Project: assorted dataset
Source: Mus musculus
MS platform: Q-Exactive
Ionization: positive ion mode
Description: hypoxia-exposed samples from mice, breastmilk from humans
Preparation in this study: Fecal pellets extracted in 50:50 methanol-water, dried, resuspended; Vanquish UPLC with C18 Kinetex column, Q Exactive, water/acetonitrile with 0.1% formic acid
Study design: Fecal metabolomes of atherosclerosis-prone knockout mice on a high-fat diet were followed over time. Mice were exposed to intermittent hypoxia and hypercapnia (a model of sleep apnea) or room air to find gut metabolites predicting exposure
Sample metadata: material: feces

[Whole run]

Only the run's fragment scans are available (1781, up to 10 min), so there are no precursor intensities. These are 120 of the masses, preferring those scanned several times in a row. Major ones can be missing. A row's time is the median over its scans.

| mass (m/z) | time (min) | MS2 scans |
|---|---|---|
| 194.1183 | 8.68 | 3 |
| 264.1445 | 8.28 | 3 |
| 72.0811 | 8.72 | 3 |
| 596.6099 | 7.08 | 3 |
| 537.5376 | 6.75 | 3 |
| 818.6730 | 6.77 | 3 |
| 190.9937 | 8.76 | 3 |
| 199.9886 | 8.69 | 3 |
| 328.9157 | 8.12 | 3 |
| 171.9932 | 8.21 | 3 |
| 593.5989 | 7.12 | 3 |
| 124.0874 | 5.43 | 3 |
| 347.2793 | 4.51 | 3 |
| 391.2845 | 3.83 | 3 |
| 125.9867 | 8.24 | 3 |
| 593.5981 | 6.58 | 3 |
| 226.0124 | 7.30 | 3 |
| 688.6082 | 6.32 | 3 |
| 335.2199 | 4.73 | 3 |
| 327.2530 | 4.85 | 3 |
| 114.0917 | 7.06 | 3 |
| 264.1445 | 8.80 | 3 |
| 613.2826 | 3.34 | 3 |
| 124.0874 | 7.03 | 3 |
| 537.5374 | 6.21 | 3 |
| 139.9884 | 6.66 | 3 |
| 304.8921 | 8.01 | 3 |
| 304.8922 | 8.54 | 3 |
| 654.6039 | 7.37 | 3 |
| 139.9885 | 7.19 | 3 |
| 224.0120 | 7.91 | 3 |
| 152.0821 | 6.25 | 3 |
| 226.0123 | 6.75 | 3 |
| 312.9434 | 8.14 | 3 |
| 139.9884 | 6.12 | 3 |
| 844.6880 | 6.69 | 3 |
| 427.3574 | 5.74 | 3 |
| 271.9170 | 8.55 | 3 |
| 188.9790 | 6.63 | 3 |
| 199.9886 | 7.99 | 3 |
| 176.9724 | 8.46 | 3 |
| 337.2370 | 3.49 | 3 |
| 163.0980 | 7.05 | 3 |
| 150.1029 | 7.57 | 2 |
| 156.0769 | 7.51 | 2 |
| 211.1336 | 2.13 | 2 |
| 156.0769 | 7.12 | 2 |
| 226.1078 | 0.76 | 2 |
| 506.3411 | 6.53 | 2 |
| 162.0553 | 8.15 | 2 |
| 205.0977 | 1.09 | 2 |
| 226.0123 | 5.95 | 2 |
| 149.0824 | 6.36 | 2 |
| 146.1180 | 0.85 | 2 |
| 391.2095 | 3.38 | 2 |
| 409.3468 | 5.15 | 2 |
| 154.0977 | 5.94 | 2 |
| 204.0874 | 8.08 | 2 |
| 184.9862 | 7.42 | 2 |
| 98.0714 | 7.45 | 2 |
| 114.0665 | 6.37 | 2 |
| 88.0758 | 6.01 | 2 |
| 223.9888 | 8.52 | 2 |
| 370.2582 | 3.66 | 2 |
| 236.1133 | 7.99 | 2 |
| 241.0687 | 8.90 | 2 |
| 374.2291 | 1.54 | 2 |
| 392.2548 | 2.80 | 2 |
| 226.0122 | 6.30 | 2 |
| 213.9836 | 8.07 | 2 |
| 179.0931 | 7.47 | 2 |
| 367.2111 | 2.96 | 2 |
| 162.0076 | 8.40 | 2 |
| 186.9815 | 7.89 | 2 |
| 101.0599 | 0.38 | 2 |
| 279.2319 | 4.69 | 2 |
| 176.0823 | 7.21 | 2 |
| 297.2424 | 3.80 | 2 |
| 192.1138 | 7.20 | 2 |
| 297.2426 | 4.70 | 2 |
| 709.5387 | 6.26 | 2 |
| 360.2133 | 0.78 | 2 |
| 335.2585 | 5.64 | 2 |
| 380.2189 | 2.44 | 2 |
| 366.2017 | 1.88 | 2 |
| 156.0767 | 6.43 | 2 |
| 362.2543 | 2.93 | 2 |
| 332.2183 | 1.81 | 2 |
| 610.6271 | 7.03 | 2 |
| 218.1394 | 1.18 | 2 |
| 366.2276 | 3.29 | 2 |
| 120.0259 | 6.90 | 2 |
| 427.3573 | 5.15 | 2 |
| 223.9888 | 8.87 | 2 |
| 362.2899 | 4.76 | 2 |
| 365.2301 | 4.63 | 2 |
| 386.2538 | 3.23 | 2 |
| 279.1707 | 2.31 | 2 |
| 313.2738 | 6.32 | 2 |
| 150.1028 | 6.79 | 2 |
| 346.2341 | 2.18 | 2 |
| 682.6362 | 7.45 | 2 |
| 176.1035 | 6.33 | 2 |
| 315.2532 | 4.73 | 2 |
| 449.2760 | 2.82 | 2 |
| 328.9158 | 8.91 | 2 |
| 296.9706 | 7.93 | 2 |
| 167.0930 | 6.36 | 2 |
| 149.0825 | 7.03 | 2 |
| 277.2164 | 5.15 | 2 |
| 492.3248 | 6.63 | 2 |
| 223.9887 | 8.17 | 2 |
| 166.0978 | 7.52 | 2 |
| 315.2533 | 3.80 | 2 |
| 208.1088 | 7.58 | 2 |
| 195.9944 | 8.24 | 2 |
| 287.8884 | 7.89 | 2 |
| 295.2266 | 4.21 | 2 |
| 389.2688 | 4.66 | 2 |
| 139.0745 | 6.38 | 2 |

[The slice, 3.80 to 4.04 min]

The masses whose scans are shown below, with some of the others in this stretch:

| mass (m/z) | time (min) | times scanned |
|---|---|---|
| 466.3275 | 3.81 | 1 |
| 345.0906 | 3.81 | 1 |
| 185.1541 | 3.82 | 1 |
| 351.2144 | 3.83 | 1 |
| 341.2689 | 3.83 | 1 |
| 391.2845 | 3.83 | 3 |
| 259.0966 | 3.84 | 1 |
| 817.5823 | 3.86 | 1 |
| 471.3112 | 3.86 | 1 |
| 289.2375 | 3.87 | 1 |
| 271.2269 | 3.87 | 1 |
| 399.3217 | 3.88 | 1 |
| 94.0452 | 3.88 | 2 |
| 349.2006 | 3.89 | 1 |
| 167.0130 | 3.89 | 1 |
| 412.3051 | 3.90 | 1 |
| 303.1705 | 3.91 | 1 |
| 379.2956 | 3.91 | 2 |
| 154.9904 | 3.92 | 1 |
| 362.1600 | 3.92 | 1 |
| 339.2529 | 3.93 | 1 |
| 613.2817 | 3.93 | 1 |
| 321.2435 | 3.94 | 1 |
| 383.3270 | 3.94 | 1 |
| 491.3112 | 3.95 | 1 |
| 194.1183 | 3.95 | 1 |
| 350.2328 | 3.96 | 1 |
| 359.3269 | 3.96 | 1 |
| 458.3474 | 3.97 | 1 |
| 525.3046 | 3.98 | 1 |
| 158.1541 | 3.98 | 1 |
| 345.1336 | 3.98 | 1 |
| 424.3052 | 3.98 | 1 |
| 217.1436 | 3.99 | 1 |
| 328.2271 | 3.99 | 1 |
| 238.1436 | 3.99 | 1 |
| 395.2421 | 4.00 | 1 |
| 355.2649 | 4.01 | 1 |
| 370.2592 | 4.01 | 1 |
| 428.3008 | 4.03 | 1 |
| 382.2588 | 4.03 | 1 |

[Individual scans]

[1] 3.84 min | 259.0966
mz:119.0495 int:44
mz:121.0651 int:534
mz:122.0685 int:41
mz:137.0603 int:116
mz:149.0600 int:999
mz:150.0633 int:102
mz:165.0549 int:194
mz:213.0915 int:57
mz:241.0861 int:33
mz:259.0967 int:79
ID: O-Desmethylangolensin, CC(C(=O)c1ccc(O)cc1O)c1ccc(O)cc1; C15H14O4, [M+H]+. No standard was run.
Candidates for C15H14O4 [M+H]+, with the chance of each:
- O-Desmethylangolensin, CC(C(=O)c1ccc(O)cc1O)c1ccc(O)cc1 (0.97)
- not listed (0.03)
Peak assignments:
- m/z 119.0495 C8H7O+
- m/z 121.0651 C8H9O+
- m/z 137.0603 C8H9O2+
- m/z 149.0600 C9H9O2+
- m/z 165.0549 C9H9O3+ (loss of C6H6O)
- m/z 213.0915 C14H13O2+ (loss of CH2O2)
- m/z 259.0967 C15H15O4+ (precursor)

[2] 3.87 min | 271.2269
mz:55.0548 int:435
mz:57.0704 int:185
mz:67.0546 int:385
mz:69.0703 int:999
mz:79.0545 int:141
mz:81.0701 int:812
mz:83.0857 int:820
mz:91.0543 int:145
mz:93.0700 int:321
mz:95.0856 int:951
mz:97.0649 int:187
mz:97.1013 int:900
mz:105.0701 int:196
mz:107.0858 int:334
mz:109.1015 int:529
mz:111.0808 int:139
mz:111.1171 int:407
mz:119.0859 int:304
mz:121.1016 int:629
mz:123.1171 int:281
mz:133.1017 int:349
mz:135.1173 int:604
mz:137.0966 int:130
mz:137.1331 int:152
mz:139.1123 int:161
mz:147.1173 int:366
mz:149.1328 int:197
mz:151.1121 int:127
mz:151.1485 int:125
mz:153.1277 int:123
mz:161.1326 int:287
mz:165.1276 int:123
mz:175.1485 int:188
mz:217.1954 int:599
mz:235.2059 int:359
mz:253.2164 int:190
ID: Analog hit: FA 16:1 | [M+H]+ | delta +15.9949 | +O. So [M+H]+ of C16H30O3. Probably an extra oxygen (hydroxylated or oxidized form); the site is not known. The link is tentative.
Peak assignments:
- m/z 55.0548 C4H7+
- m/z 57.0704 C4H9+
- m/z 67.0546 C5H7+
- m/z 69.0703 C5H9+
- m/z 79.0545 C6H7+
- m/z 81.0701 C6H9+
- m/z 83.0857 C6H11+
- m/z 91.0543 C7H7+
- m/z 93.0700 C7H9+
- m/z 95.0856 C7H11+
- m/z 97.0649 C6H9O+
- m/z 97.1013 C7H13+
- m/z 107.0858 C8H11+
- m/z 109.1015 C8H13+
- m/z 111.0808 C7H11O+
- m/z 111.1171 C8H15+
- m/z 123.1171 C9H15+
- m/z 135.1173 C10H15+
- m/z 137.0966 C9H13O+
- m/z 137.1331 C10H17+
- m/z 139.1123 C9H15O+
- m/z 149.1328 C11H17+
- m/z 151.1485 C11H19+
- m/z 153.1277 C10H17O+
- m/z 235.2059 C16H27O+ (loss of 2 H2O)
- m/z 253.2164 C16H29O2+ (loss of H2O)

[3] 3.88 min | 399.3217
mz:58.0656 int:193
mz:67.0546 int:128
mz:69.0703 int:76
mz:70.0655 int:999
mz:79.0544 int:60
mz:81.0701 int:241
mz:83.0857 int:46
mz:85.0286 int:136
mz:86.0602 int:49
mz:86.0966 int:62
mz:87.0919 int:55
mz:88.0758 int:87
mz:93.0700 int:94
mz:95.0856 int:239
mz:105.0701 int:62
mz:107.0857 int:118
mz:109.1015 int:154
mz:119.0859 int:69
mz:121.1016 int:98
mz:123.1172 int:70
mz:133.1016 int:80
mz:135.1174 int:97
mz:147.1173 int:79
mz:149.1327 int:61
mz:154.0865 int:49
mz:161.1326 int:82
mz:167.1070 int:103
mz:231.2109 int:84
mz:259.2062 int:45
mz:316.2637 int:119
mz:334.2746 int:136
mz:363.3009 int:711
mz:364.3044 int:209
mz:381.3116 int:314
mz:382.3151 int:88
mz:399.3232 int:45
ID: Likely formula C22H42N2O4 ([M+H]+, ion C22H43N2O4+).
Peak assignments:
- m/z 58.0656 C3H8N+
- m/z 67.0546 C5H7+
- m/z 69.0703 C5H9+
- m/z 70.0655 C4H8N+
- m/z 79.0544 C6H7+
- m/z 81.0701 C6H9+
- m/z 83.0857 C6H11+
- m/z 85.0286 C4H5O2+
- m/z 86.0602 C4H8NO+
- m/z 86.0966 C5H12N+
- m/z 87.0919 C4H11N2+
- m/z 88.0758 C4H10NO+
- m/z 93.0700 C7H9+
- m/z 95.0856 C7H11+
- m/z 105.0701 C8H9+
- m/z 107.0857 C8H11+
- m/z 109.1015 C8H13+
- m/z 119.0859 C9H11+
- m/z 123.1172 C9H15+
- m/z 133.1016 C10H13+
- m/z 135.1174 C10H15+
- m/z 147.1173 C11H15+
- m/z 149.1327 C11H17+
- m/z 154.0865 C8H12NO2+
- m/z 161.1326 C12H17+
- m/z 167.1070 C10H15O2+
- m/z 316.2637 C21H34NO+
- m/z 334.2746 C21H36NO2+
- m/z 363.3009 C22H39N2O2+ (loss of 2 H2O)
- m/z 381.3116 C22H41N2O3+ (loss of H2O)
- m/z 399.3232 C22H43N2O4+ (precursor)

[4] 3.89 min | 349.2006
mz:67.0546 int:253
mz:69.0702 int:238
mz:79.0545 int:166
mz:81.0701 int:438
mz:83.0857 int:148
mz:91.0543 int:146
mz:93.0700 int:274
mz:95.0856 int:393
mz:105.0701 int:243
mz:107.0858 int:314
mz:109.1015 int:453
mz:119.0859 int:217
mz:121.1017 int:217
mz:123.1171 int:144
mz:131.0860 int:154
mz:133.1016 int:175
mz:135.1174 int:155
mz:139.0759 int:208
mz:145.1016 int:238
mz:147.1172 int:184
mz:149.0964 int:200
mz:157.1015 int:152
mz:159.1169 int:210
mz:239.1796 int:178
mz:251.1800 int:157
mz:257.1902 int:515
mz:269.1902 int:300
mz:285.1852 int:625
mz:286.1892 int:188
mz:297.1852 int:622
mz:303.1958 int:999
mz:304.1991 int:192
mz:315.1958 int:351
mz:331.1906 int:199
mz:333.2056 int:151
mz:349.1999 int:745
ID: Likely formula C20H28O5 ([M+H]+, ion C20H29O5+).
Candidates for C20H28O5 [M+H]+, with the chance of each:
- C=C1CC23CC1CCC2C1(CO)CCCC(C)(C(=O)O)C1C3C(=O)O (0.10)
- Gibberellin A53, C=C1CC23CC1(O)CCC2C1(C)CCCC(C)(C(=O)O)C1C3C(=O)O (0.08)
- C=C1C(=O)OC23CCC4C(C)(C(=O)O)CCCC4(C)C2CCC1(O)C3 (0.07)
- C=C1CC2(C=O)CC1CCC2C1(C)CCCC(C)(C(=O)O)C1C(=O)O (0.04)
- not listed (0.71)
Peak assignments:
- m/z 67.0546 C5H7+
- m/z 69.0702 C5H9+
- m/z 79.0545 C6H7+
- m/z 81.0701 C6H9+
- m/z 83.0857 C6H11+
- m/z 91.0543 C7H7+
- m/z 93.0700 C7H9+
- m/z 95.0856 C7H11+
- m/z 105.0701 C8H9+
- m/z 107.0858 C8H11+
- m/z 109.1015 C8H13+
- m/z 119.0859 C9H11+
- m/z 123.1171 C9H15+
- m/z 131.0860 C10H11+
- m/z 133.1016 C10H13+
- m/z 135.1174 C10H15+
- m/z 139.0759 C8H11O2+
- m/z 145.1016 C11H13+
- m/z 147.1172 C11H15+
- m/z 149.0964 C10H13O+
- m/z 157.1015 C12H13+
- m/z 159.1169 C12H15+
- m/z 239.1796 C18H23+
- m/z 251.1800 C19H23+
- m/z 257.1902 C18H25O+ (loss of C2H4O4)
- m/z 269.1902 C19H25O+ (loss of CH4O4)
- m/z 285.1852 C19H25O2+ (loss of CH2O2 + H2O)
- m/z 303.1958 C19H27O3+ (loss of CH2O2)
- m/z 331.1906 C20H27O4+ (loss of H2O)
- m/z 349.1999 C20H29O5+ (precursor)

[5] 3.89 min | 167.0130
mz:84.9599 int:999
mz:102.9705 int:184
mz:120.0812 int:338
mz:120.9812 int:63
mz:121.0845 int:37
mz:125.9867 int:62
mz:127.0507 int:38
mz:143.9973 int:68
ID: Probably not a sample metabolite as such: calcium adduct ion, CaC5H7N2O2+. A better scan would help confirm this.

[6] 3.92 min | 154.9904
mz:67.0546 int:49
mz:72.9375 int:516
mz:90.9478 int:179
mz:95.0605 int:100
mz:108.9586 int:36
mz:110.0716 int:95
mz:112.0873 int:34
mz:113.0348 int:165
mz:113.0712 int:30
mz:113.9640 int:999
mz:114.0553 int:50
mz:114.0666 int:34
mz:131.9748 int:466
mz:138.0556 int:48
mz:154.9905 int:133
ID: Reads as inorganic or metal-containing ion.

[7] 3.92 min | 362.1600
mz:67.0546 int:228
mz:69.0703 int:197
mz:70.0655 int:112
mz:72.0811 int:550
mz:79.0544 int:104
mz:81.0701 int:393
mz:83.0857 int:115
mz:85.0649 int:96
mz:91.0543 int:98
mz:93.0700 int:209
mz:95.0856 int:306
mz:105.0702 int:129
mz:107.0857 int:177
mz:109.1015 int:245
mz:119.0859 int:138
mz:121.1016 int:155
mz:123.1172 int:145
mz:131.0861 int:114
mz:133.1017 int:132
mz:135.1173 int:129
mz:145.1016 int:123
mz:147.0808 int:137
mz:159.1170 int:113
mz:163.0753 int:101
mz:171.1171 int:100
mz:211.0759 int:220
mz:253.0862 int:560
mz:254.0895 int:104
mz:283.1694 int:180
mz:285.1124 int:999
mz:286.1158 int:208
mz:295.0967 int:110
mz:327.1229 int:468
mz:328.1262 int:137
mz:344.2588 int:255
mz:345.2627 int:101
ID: Composition C19H24NO6+; not identified further.
Peak assignments:
- m/z 67.0546 C5H7+
- m/z 69.0703 C5H9+
- m/z 79.0544 C6H7+
- m/z 81.0701 C6H9+
- m/z 83.0857 C6H11+
- m/z 85.0649 C5H9O+
- m/z 91.0543 C7H7+
- m/z 93.0700 C7H9+
- m/z 95.0856 C7H11+
- m/z 105.0702 C8H9+
- m/z 107.0857 C8H11+
- m/z 109.1015 C8H13+
- m/z 119.0859 C9H11+
- m/z 123.1172 C9H15+
- m/z 131.0861 C10H11+
- m/z 133.1017 C10H13+
- m/z 135.1173 C10H15+
- m/z 145.1016 C11H13+
- m/z 147.0808 C10H11O+
- m/z 159.1170 C12H15+
- m/z 163.0753 C10H11O2+
- m/z 171.1171 C13H15+
- m/z 211.0759 C14H11O2+
- m/z 253.0862 C16H13O3+
- m/z 285.1124 C17H17O4+ (loss of C2H7NO2)
- m/z 295.0967 C18H15O4+
- m/z 327.1229 C19H19O5+ (loss of H2O + NH3)

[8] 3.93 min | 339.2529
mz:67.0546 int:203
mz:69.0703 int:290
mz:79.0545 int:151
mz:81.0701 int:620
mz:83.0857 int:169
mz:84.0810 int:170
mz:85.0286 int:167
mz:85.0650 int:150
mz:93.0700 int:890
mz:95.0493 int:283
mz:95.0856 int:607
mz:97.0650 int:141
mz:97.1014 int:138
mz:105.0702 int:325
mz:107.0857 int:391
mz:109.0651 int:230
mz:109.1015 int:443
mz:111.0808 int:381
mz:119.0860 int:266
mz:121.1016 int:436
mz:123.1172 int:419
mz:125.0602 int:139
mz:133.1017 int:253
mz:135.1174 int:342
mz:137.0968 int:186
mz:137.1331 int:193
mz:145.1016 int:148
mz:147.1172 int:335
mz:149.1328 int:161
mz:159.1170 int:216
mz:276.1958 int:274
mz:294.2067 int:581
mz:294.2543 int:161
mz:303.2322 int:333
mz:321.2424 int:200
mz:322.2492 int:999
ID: Precursor loses H2O to 321.2424, 2 H2O to 303.2322. By mass alone: 149.1328 C11H17+, 147.1172 C11H15+, 137.1331 C10H17+, 137.0968 C9H13O+, 135.1174 C10H15+, 133.1017 C10H13+, 125.0602 C7H9O2+, 123.1172 C9H15+, 119.0860 C9H11+, 111.0808 C7H11O+, 109.1015 C8H13+, 109.0651 C7H9O+, 107.0857 C8H11+, 105.0702 C8H9+, 97.1014 C7H13+, 97.0650 C6H9O+, 95.0856 C7H11+, 95.0493 C6H7O+, 93.0700 C7H9+, 85.0650 C5H9O+, 85.0286 C4H5O2+, 84.0810 C5H10N+, 83.0857 C6H11+, 81.0701 C6H9+, 79.0545 C6H7+, 69.0703 C5H9+, 67.0546 C5H7+. Commonly read as 84.0810 (lysine or pipecolate immonium), though other structures fit. Formula: undetermined. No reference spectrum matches.

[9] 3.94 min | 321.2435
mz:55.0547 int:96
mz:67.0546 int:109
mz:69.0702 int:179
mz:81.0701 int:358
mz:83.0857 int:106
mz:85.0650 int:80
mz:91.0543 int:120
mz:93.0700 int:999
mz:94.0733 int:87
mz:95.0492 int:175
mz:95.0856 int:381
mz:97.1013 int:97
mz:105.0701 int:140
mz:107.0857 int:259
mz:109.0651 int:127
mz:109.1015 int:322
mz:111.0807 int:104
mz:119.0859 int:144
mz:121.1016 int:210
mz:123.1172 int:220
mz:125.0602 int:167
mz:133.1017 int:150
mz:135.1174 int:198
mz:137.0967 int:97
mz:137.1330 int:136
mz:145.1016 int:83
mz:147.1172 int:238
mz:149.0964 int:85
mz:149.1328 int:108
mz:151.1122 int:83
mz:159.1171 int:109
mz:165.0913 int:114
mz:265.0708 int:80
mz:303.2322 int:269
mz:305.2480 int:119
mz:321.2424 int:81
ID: Composition C20H33O3+; not identified further.
Peak assignments:
- m/z 55.0547 C4H7+
- m/z 67.0546 C5H7+
- m/z 69.0702 C5H9+
- m/z 81.0701 C6H9+
- m/z 83.0857 C6H11+
- m/z 85.0650 C5H9O+
- m/z 91.0543 C7H7+
- m/z 93.0700 C7H9+
- m/z 95.0492 C6H7O+
- m/z 95.0856 C7H11+
- m/z 97.1013 C7H13+
- m/z 105.0701 C8H9+
- m/z 107.0857 C8H11+
- m/z 109.0651 C7H9O+
- m/z 109.1015 C8H13+
- m/z 111.0807 C7H11O+
- m/z 119.0859 C9H11+
- m/z 123.1172 C9H15+
- m/z 125.0602 C7H9O2+
- m/z 133.1017 C10H13+
- m/z 135.1174 C10H15+
- m/z 137.0967 C9H13O+
- m/z 137.1330 C10H17+
- m/z 145.1016 C11H13+
- m/z 147.1172 C11H15+
- m/z 149.0964 C10H13O+
- m/z 149.1328 C11H17+
- m/z 151.1122 C10H15O+
- m/z 159.1171 C12H15+
- m/z 165.0913 C10H13O2+
- m/z 303.2322 C20H31O2+ (loss of H2O)
- m/z 321.2424 C20H33O3+ (precursor)

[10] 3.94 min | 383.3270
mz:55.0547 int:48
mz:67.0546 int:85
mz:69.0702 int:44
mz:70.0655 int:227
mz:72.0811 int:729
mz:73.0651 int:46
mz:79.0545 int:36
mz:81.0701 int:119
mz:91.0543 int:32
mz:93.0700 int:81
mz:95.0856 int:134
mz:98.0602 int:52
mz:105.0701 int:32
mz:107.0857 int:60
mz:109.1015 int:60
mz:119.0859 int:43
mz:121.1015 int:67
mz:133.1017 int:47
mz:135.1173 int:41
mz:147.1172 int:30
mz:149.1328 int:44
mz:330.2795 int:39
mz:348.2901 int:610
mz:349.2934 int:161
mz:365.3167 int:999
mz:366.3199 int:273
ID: Likely formula C22H42N2O3 ([M+H]+, ion C22H43N2O3+).
Peak assignments:
- m/z 55.0547 C4H7+
- m/z 67.0546 C5H7+
- m/z 69.0702 C5H9+
- m/z 70.0655 C4H8N+
- m/z 72.0811 C4H10N+
- m/z 73.0651 C4H9O+
- m/z 81.0701 C6H9+
- m/z 93.0700 C7H9+
- m/z 95.0856 C7H11+
- m/z 98.0602 C5H8NO+
- m/z 107.0857 C8H11+
- m/z 109.1015 C8H13+
- m/z 119.0859 C9H11+
- m/z 133.1017 C10H13+
- m/z 135.1173 C10H15+
- m/z 149.1328 C11H17+
- m/z 348.2901 C22H38NO2+ (loss of H2O + NH3)
- m/z 365.3167 C22H41N2O2+ (loss of H2O)

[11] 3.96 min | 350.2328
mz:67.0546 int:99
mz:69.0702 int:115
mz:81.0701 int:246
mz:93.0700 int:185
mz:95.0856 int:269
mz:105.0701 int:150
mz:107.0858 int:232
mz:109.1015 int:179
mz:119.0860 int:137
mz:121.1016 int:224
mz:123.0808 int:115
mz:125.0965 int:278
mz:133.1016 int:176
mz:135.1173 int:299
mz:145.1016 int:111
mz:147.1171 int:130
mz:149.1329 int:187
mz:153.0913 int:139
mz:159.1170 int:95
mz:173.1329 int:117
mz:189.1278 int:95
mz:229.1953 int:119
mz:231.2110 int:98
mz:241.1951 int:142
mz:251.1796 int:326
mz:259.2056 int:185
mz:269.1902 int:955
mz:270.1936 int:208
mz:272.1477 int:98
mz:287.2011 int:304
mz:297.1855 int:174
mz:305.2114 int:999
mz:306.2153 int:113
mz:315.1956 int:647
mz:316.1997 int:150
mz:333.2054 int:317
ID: Likely formula C20H28O4 ([M+NH4]+, ion C20H32NO4+).
Peak assignments:
- m/z 67.0546 C5H7+
- m/z 69.0702 C5H9+
- m/z 81.0701 C6H9+
- m/z 93.0700 C7H9+
- m/z 95.0856 C7H11+
- m/z 105.0701 C8H9+
- m/z 107.0858 C8H11+
- m/z 109.1015 C8H13+
- m/z 119.0860 C9H11+
- m/z 123.0808 C8H11O+
- m/z 125.0965 C8H13O+
- m/z 133.1016 C10H13+
- m/z 135.1173 C10H15+
- m/z 145.1016 C11H13+
- m/z 147.1171 C11H15+
- m/z 149.1329 C11H17+
- m/z 153.0913 C9H13O2+
- m/z 159.1170 C12H15+
- m/z 173.1329 C13H17+
- m/z 189.1278 C13H17O+
- m/z 229.1953 C17H25+
- m/z 231.2110 C17H27+
- m/z 241.1951 C18H25+
- m/z 251.1796 C19H23+
- m/z 259.2056 C18H27O+ (loss of C2H5NO3)
- m/z 269.1902 C19H25O+
- m/z 287.2011 C19H27O2+ (loss of CH5NO2)
- m/z 297.1855 C20H25O2+ (loss of 2 H2O + NH3)
- m/z 305.2114 C19H29O3+ (loss of CH3NO)
- m/z 315.1956 C20H27O3+ (loss of H2O + NH3)

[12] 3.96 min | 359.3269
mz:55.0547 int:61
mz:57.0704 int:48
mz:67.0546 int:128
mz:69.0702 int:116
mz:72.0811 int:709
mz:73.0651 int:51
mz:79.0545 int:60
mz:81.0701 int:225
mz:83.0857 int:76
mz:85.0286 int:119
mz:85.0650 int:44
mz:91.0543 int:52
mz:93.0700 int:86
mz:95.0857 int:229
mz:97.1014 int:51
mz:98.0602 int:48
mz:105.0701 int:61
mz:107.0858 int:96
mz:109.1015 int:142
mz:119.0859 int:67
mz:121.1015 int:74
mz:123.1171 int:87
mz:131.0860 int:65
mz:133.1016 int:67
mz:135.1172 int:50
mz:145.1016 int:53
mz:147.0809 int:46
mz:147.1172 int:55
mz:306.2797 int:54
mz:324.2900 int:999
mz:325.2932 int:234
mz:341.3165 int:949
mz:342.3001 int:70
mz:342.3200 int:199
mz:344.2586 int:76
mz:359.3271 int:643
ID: Likely formula C20H42N2O3 ([M+H]+, ion C20H43N2O3+).
Candidates for C20H42N2O3 [M+H]+, with the chance of each:
- NCCCCNC(=O)CCCCCCCCC(O)CCCCCCO (in silico) (0.09)
- NCCCCNC(=O)CCCCCCCC(O)CCCCCCCO (in silico) (0.07)
- not listed (0.84)
Peak assignments:
- m/z 55.0547 C4H7+
- m/z 57.0704 C4H9+
- m/z 67.0546 C5H7+
- m/z 69.0702 C5H9+
- m/z 72.0811 C4H10N+
- m/z 73.0651 C4H9O+
- m/z 79.0545 C6H7+
- m/z 81.0701 C6H9+
- m/z 83.0857 C6H11+
- m/z 85.0286 C4H5O2+
- m/z 85.0650 C5H9O+
- m/z 91.0543 C7H7+
- m/z 93.0700 C7H9+
- m/z 95.0857 C7H11+
- m/z 97.1014 C7H13+
- m/z 98.0602 C5H8NO+
- m/z 105.0701 C8H9+
- m/z 107.0858 C8H11+
- m/z 109.1015 C8H13+
- m/z 119.0859 C9H11+
- m/z 123.1171 C9H15+
- m/z 131.0860 C10H11+
- m/z 133.1016 C10H13+
- m/z 135.1172 C10H15+
- m/z 145.1016 C11H13+
- m/z 147.0809 C10H11O+
- m/z 147.1172 C11H15+
- m/z 306.2797 C20H36NO+ (loss of 2 H2O + NH3)
- m/z 324.2900 C20H38NO2+ (loss of H2O + NH3)
- m/z 341.3165 C20H41N2O2+ (loss of H2O)
- m/z 342.3001 C20H40NO3+ (loss of NH3)
- m/z 359.3271 C20H43N2O3+ (precursor)

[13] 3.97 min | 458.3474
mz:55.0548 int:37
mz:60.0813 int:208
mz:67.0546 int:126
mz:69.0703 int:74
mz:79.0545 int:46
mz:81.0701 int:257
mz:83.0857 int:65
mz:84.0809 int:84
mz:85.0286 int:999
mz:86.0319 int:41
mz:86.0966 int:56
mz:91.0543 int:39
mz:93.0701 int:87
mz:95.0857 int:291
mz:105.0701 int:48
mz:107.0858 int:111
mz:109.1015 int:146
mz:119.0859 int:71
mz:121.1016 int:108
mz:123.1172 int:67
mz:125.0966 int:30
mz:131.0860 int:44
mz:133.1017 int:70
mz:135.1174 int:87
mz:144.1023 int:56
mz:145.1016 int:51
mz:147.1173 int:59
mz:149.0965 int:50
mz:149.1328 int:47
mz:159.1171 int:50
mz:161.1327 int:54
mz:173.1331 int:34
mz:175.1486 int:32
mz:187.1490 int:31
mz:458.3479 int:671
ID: Lipid: CAR 18:1;O2 (C25H47NO6, [M+H]+).
Peak assignments:
- m/z 60.0813 C3H10N+
- m/z 67.0546 C5H7+
- m/z 69.0703 C5H9+
- m/z 79.0545 C6H7+
- m/z 81.0701 C6H9+
- m/z 83.0857 C6H11+
- m/z 84.0809 C5H10N+
- m/z 85.0286 C4H5O2+
- m/z 86.0966 C5H12N+
- m/z 93.0701 C7H9+
- m/z 95.0857 C7H11+
- m/z 105.0701 C8H9+
- m/z 107.0858 C8H11+
- m/z 109.1015 C8H13+
- m/z 119.0859 C9H11+
- m/z 123.1172 C9H15+
- m/z 131.0860 C10H11+
- m/z 133.1017 C10H13+
- m/z 135.1174 C10H15+
- m/z 144.1023 C7H14NO2+
- m/z 145.1016 C11H13+
- m/z 147.1173 C11H15+
- m/z 149.0965 C10H13O+
- m/z 149.1328 C11H17+
- m/z 159.1171 C12H15+
- m/z 161.1327 C12H17+
- m/z 458.3479 C25H48NO6+ (precursor)

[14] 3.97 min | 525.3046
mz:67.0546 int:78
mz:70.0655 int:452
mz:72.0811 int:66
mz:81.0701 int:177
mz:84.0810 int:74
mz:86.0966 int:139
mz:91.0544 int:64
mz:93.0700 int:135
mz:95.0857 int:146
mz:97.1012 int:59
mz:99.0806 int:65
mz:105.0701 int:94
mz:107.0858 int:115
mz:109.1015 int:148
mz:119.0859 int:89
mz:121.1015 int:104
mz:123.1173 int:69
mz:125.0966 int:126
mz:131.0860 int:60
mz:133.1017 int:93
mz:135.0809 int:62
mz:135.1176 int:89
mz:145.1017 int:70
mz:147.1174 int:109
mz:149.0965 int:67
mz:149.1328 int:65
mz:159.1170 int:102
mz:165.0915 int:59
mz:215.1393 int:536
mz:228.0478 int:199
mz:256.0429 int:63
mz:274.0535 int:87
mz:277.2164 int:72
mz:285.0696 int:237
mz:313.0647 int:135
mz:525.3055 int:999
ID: By mass alone: 165.0915 C10H13O2+, 159.1170 C12H15+, 149.1328 C11H17+, 149.0965 C10H13O+, 147.1174 C11H15+, 145.1017 C11H13+, 135.1176 C10H15+, 135.0809 C9H11O+, 133.1017 C10H13+, 131.0860 C10H11+, 125.0966 C8H13O+, 123.1173 C9H15+, 119.0859 C9H11+, 109.1015 C8H13+, 107.0858 C8H11+, 105.0701 C8H9+, 99.0806 C6H11O+, 97.1012 C7H13+, 95.0857 C7H11+, 93.0700 C7H9+, 91.0544 C7H7+, 86.0966 C5H12N+, 84.0810 C5H10N+, 81.0701 C6H9+, 72.0811 C4H10N+, 70.0655 C4H8N+, 67.0546 C5H7+. Commonly read as 70.0655 (proline immonium), though other structures fit. Formula: undetermined. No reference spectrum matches.

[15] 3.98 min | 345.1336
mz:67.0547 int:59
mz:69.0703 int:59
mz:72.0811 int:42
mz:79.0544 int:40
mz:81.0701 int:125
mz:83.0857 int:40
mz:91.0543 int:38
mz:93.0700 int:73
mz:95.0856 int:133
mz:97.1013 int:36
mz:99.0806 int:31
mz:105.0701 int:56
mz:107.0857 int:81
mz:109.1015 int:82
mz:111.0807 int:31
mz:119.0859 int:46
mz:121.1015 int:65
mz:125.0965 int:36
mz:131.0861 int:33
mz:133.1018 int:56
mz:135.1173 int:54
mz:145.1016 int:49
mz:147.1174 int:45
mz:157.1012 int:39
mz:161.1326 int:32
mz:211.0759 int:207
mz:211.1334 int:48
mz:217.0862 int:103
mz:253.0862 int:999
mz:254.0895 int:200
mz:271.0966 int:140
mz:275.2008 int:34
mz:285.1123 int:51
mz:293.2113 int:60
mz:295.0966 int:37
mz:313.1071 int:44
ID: Composition C19H21O6+; not identified further.
Peak assignments:
- m/z 67.0547 C5H7+
- m/z 69.0703 C5H9+
- m/z 79.0544 C6H7+
- m/z 81.0701 C6H9+
- m/z 83.0857 C6H11+
- m/z 93.0700 C7H9+
- m/z 95.0856 C7H11+
- m/z 105.0701 C8H9+
- m/z 107.0857 C8H11+
- m/z 109.1015 C8H13+
- m/z 119.0859 C9H11+
- m/z 133.1018 C10H13+
- m/z 135.1173 C10H15+
- m/z 145.1016 C11H13+
- m/z 147.1174 C11H15+
- m/z 211.0759 C14H11O2+
- m/z 217.0862 C13H13O3+
- m/z 253.0862 C16H13O3+ (loss of C3H8O3)
- m/z 271.0966 C16H15O4+ (loss of C3H6O2)
- m/z 285.1123 C17H17O4+ (loss of C2H4O2)
- m/z 313.1071 C18H17O5+ (loss of CH4O)

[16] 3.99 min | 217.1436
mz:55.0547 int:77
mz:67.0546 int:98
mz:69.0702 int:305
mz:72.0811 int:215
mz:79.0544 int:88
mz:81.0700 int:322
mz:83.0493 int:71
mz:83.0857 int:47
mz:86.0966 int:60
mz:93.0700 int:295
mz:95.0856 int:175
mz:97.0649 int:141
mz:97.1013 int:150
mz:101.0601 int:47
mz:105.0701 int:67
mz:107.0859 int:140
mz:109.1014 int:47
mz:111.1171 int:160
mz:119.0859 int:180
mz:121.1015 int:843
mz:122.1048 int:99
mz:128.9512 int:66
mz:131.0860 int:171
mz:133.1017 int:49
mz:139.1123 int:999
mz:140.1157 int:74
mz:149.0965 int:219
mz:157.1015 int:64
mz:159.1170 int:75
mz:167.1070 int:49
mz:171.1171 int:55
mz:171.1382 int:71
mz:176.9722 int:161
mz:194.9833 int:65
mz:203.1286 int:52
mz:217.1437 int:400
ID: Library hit: 10-Methoxy-10-oxodecanoic acid; C11H20O4; [M+H]+; COC(=O)CCCCCCCCC(=O)O.
Peak assignments:
- m/z 55.0547 C4H7+
- m/z 67.0546 C5H7+
- m/z 69.0702 C5H9+
- m/z 79.0544 C6H7+
- m/z 81.0700 C6H9+
- m/z 83.0493 C5H7O+
- m/z 83.0857 C6H11+
- m/z 93.0700 C7H9+
- m/z 95.0856 C7H11+
- m/z 97.0649 C6H9O+
- m/z 97.1013 C7H13+
- m/z 105.0701 C8H9+
- m/z 107.0859 C8H11+
- m/z 111.1171 C8H15+
- m/z 119.0859 C9H11+
- m/z 131.0860 C10H11+
- m/z 139.1123 C9H15O+ (loss of C2H6O3)
- m/z 149.0965 C10H13O+
- m/z 167.1070 C10H15O2+
- m/z 171.1382 C10H19O2+ (loss of CH2O2)
- m/z 203.1286 C10H19O4+ (loss of CH2)
- m/z 217.1437 C11H21O4+ (precursor)

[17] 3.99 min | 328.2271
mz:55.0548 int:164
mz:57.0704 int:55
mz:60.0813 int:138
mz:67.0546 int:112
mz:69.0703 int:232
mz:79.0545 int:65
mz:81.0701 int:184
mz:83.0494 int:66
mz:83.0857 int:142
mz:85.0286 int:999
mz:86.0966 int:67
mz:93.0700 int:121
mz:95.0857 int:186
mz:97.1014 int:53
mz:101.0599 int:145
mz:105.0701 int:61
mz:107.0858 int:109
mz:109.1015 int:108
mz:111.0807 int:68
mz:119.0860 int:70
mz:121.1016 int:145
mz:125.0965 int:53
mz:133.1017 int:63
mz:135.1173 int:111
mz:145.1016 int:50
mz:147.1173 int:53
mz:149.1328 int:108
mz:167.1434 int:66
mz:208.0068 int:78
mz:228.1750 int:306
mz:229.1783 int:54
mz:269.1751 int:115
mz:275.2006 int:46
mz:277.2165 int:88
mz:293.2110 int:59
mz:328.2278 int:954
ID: Best ion formula, uncertain: C21H30NO2+.
Peak assignments:
- m/z 55.0548 C4H7+
- m/z 57.0704 C4H9+
- m/z 60.0813 C3H10N+
- m/z 67.0546 C5H7+
- m/z 69.0703 C5H9+
- m/z 79.0545 C6H7+
- m/z 81.0701 C6H9+
- m/z 83.0494 C5H7O+
- m/z 83.0857 C6H11+
- m/z 85.0286 C4H5O2+
- m/z 86.0966 C5H12N+
- m/z 93.0700 C7H9+
- m/z 95.0857 C7H11+
- m/z 97.1014 C7H13+
- m/z 101.0599 C5H9O2+
- m/z 105.0701 C8H9+
- m/z 107.0858 C8H11+
- m/z 109.1015 C8H13+
- m/z 111.0807 C7H11O+
- m/z 119.0860 C9H11+
- m/z 125.0965 C8H13O+
- m/z 133.1017 C10H13+
- m/z 135.1173 C10H15+
- m/z 145.1016 C11H13+
- m/z 147.1173 C11H15+
- m/z 149.1328 C11H17+
- m/z 167.1434 C11H19O+
- m/z 228.1750 C16H22N+
- m/z 275.2006 C18H27O2+ (loss of C3H3N)
- m/z 328.2278 C21H30NO2+ (precursor)

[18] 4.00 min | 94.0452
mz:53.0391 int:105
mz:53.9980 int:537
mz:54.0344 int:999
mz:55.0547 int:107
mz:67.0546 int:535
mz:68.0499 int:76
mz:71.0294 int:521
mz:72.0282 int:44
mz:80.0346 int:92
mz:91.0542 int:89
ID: Formula: undetermined. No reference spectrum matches.

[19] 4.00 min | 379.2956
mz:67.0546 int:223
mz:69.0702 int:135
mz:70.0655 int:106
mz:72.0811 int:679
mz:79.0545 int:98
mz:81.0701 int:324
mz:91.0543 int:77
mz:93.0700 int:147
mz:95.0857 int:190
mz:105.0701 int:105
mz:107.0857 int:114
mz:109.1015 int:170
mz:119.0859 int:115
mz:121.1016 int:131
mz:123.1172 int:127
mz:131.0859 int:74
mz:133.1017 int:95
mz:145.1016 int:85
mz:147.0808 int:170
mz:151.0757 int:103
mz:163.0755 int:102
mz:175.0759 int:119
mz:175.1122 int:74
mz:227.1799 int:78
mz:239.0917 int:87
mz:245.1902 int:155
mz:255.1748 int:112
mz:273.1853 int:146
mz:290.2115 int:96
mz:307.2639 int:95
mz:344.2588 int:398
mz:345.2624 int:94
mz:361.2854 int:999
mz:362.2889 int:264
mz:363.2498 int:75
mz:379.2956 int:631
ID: Best ion formula, uncertain: C22H39N2O3+.
Peak assignments:
- m/z 67.0546 C5H7+
- m/z 69.0702 C5H9+
- m/z 70.0655 C4H8N+
- m/z 72.0811 C4H10N+
- m/z 79.0545 C6H7+
- m/z 81.0701 C6H9+
- m/z 91.0543 C7H7+
- m/z 93.0700 C7H9+
- m/z 95.0857 C7H11+
- m/z 105.0701 C8H9+
- m/z 107.0857 C8H11+
- m/z 109.1015 C8H13+
- m/z 119.0859 C9H11+
- m/z 123.1172 C9H15+
- m/z 131.0859 C10H11+
- m/z 133.1017 C10H13+
- m/z 145.1016 C11H13+
- m/z 147.0808 C10H11O+
- m/z 151.0757 C9H11O2+
- m/z 163.0755 C10H11O2+
- m/z 175.0759 C11H11O2+
- m/z 175.1122 C12H15O+
- m/z 245.1902 C17H25O+
- m/z 290.2115 C18H28NO2+ (loss of C4H11NO)
- m/z 307.2639 C20H35O2+ (loss of C2H4N2O)
- m/z 344.2588 C22H34NO2+ (loss of H2O + NH3)
- m/z 361.2854 C22H37N2O2+ (loss of H2O)
- m/z 379.2956 C22H39N2O3+ (precursor)

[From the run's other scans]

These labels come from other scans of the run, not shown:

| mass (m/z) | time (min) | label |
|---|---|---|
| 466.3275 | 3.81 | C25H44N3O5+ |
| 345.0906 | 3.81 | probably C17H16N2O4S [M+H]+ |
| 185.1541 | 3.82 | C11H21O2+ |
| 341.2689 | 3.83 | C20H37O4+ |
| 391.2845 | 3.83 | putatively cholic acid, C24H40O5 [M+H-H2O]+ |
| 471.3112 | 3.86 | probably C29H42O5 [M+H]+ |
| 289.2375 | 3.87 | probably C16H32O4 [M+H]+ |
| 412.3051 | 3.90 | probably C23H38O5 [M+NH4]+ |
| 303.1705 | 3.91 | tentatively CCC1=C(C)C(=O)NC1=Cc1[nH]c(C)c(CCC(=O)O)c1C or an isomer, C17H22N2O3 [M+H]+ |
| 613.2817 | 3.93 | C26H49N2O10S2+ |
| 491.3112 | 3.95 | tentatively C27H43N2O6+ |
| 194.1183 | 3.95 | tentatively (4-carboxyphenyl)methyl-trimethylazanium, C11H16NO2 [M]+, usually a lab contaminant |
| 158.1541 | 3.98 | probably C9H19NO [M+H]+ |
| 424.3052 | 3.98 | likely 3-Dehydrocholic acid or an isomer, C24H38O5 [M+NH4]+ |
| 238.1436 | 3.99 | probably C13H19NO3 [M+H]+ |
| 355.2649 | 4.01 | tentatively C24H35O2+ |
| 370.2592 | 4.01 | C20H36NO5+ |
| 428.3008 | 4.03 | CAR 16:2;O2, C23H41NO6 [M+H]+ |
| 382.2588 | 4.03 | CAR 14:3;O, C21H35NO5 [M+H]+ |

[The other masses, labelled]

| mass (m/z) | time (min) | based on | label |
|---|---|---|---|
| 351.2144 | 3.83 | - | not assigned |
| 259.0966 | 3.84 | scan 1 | O-Desmethylangolensin, C15H14O4 [M+H]+ |
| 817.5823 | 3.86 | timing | probably [2M+H]+ of the molecule that gives 391.2845 (putatively cholic acid) |
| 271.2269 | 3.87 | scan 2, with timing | probably [M+H-H2O]+ of the molecule that gives 289.2375 (C16H32O4) |
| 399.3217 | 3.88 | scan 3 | probably C22H42N2O4 [M+H]+ |
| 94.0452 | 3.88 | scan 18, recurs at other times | not assigned (perhaps background, or a peak's tail) |
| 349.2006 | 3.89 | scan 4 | probably C20H28O5 [M+H]+ |
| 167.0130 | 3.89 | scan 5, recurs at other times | probably a calcium adduct ion (perhaps background, or a peak's tail) |
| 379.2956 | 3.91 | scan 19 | tentatively C22H39N2O3+ |
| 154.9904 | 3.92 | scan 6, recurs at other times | probably an inorganic or metal-containing ion (perhaps background, or a peak's tail) |
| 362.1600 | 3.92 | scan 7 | C19H24NO6+ |
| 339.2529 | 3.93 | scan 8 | not assigned |
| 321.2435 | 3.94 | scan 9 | C20H33O3+ |
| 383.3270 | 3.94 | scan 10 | probably C22H42N2O3 [M+H]+ |
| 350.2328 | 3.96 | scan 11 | probably C20H28O4 [M+NH4]+ |
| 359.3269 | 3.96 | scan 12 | probably C20H42N2O3 [M+H]+ |
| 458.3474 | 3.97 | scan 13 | CAR 18:1;O2, C25H47NO6 [M+H]+ |
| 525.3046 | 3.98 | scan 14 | not assigned |
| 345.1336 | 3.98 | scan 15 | C19H21O6+ |
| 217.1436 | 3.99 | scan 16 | putatively 10-Methoxy-10-oxodecanoic acid, C11H20O4 [M+H]+, usually a lab contaminant |
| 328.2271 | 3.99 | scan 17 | tentatively C21H30NO2+ |
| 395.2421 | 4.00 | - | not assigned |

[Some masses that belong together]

- At 3.83 min, 2 masses probably come from one molecule, putatively cholic acid (C24H40O5): 391.2845 [M+H-H2O]+ and 817.5823 [2M+H]+.
- At 3.87 min, 2 masses probably come from one molecule, C16H32O4: 289.2375 [M+H]+ and 271.2269 [M+H-H2O]+.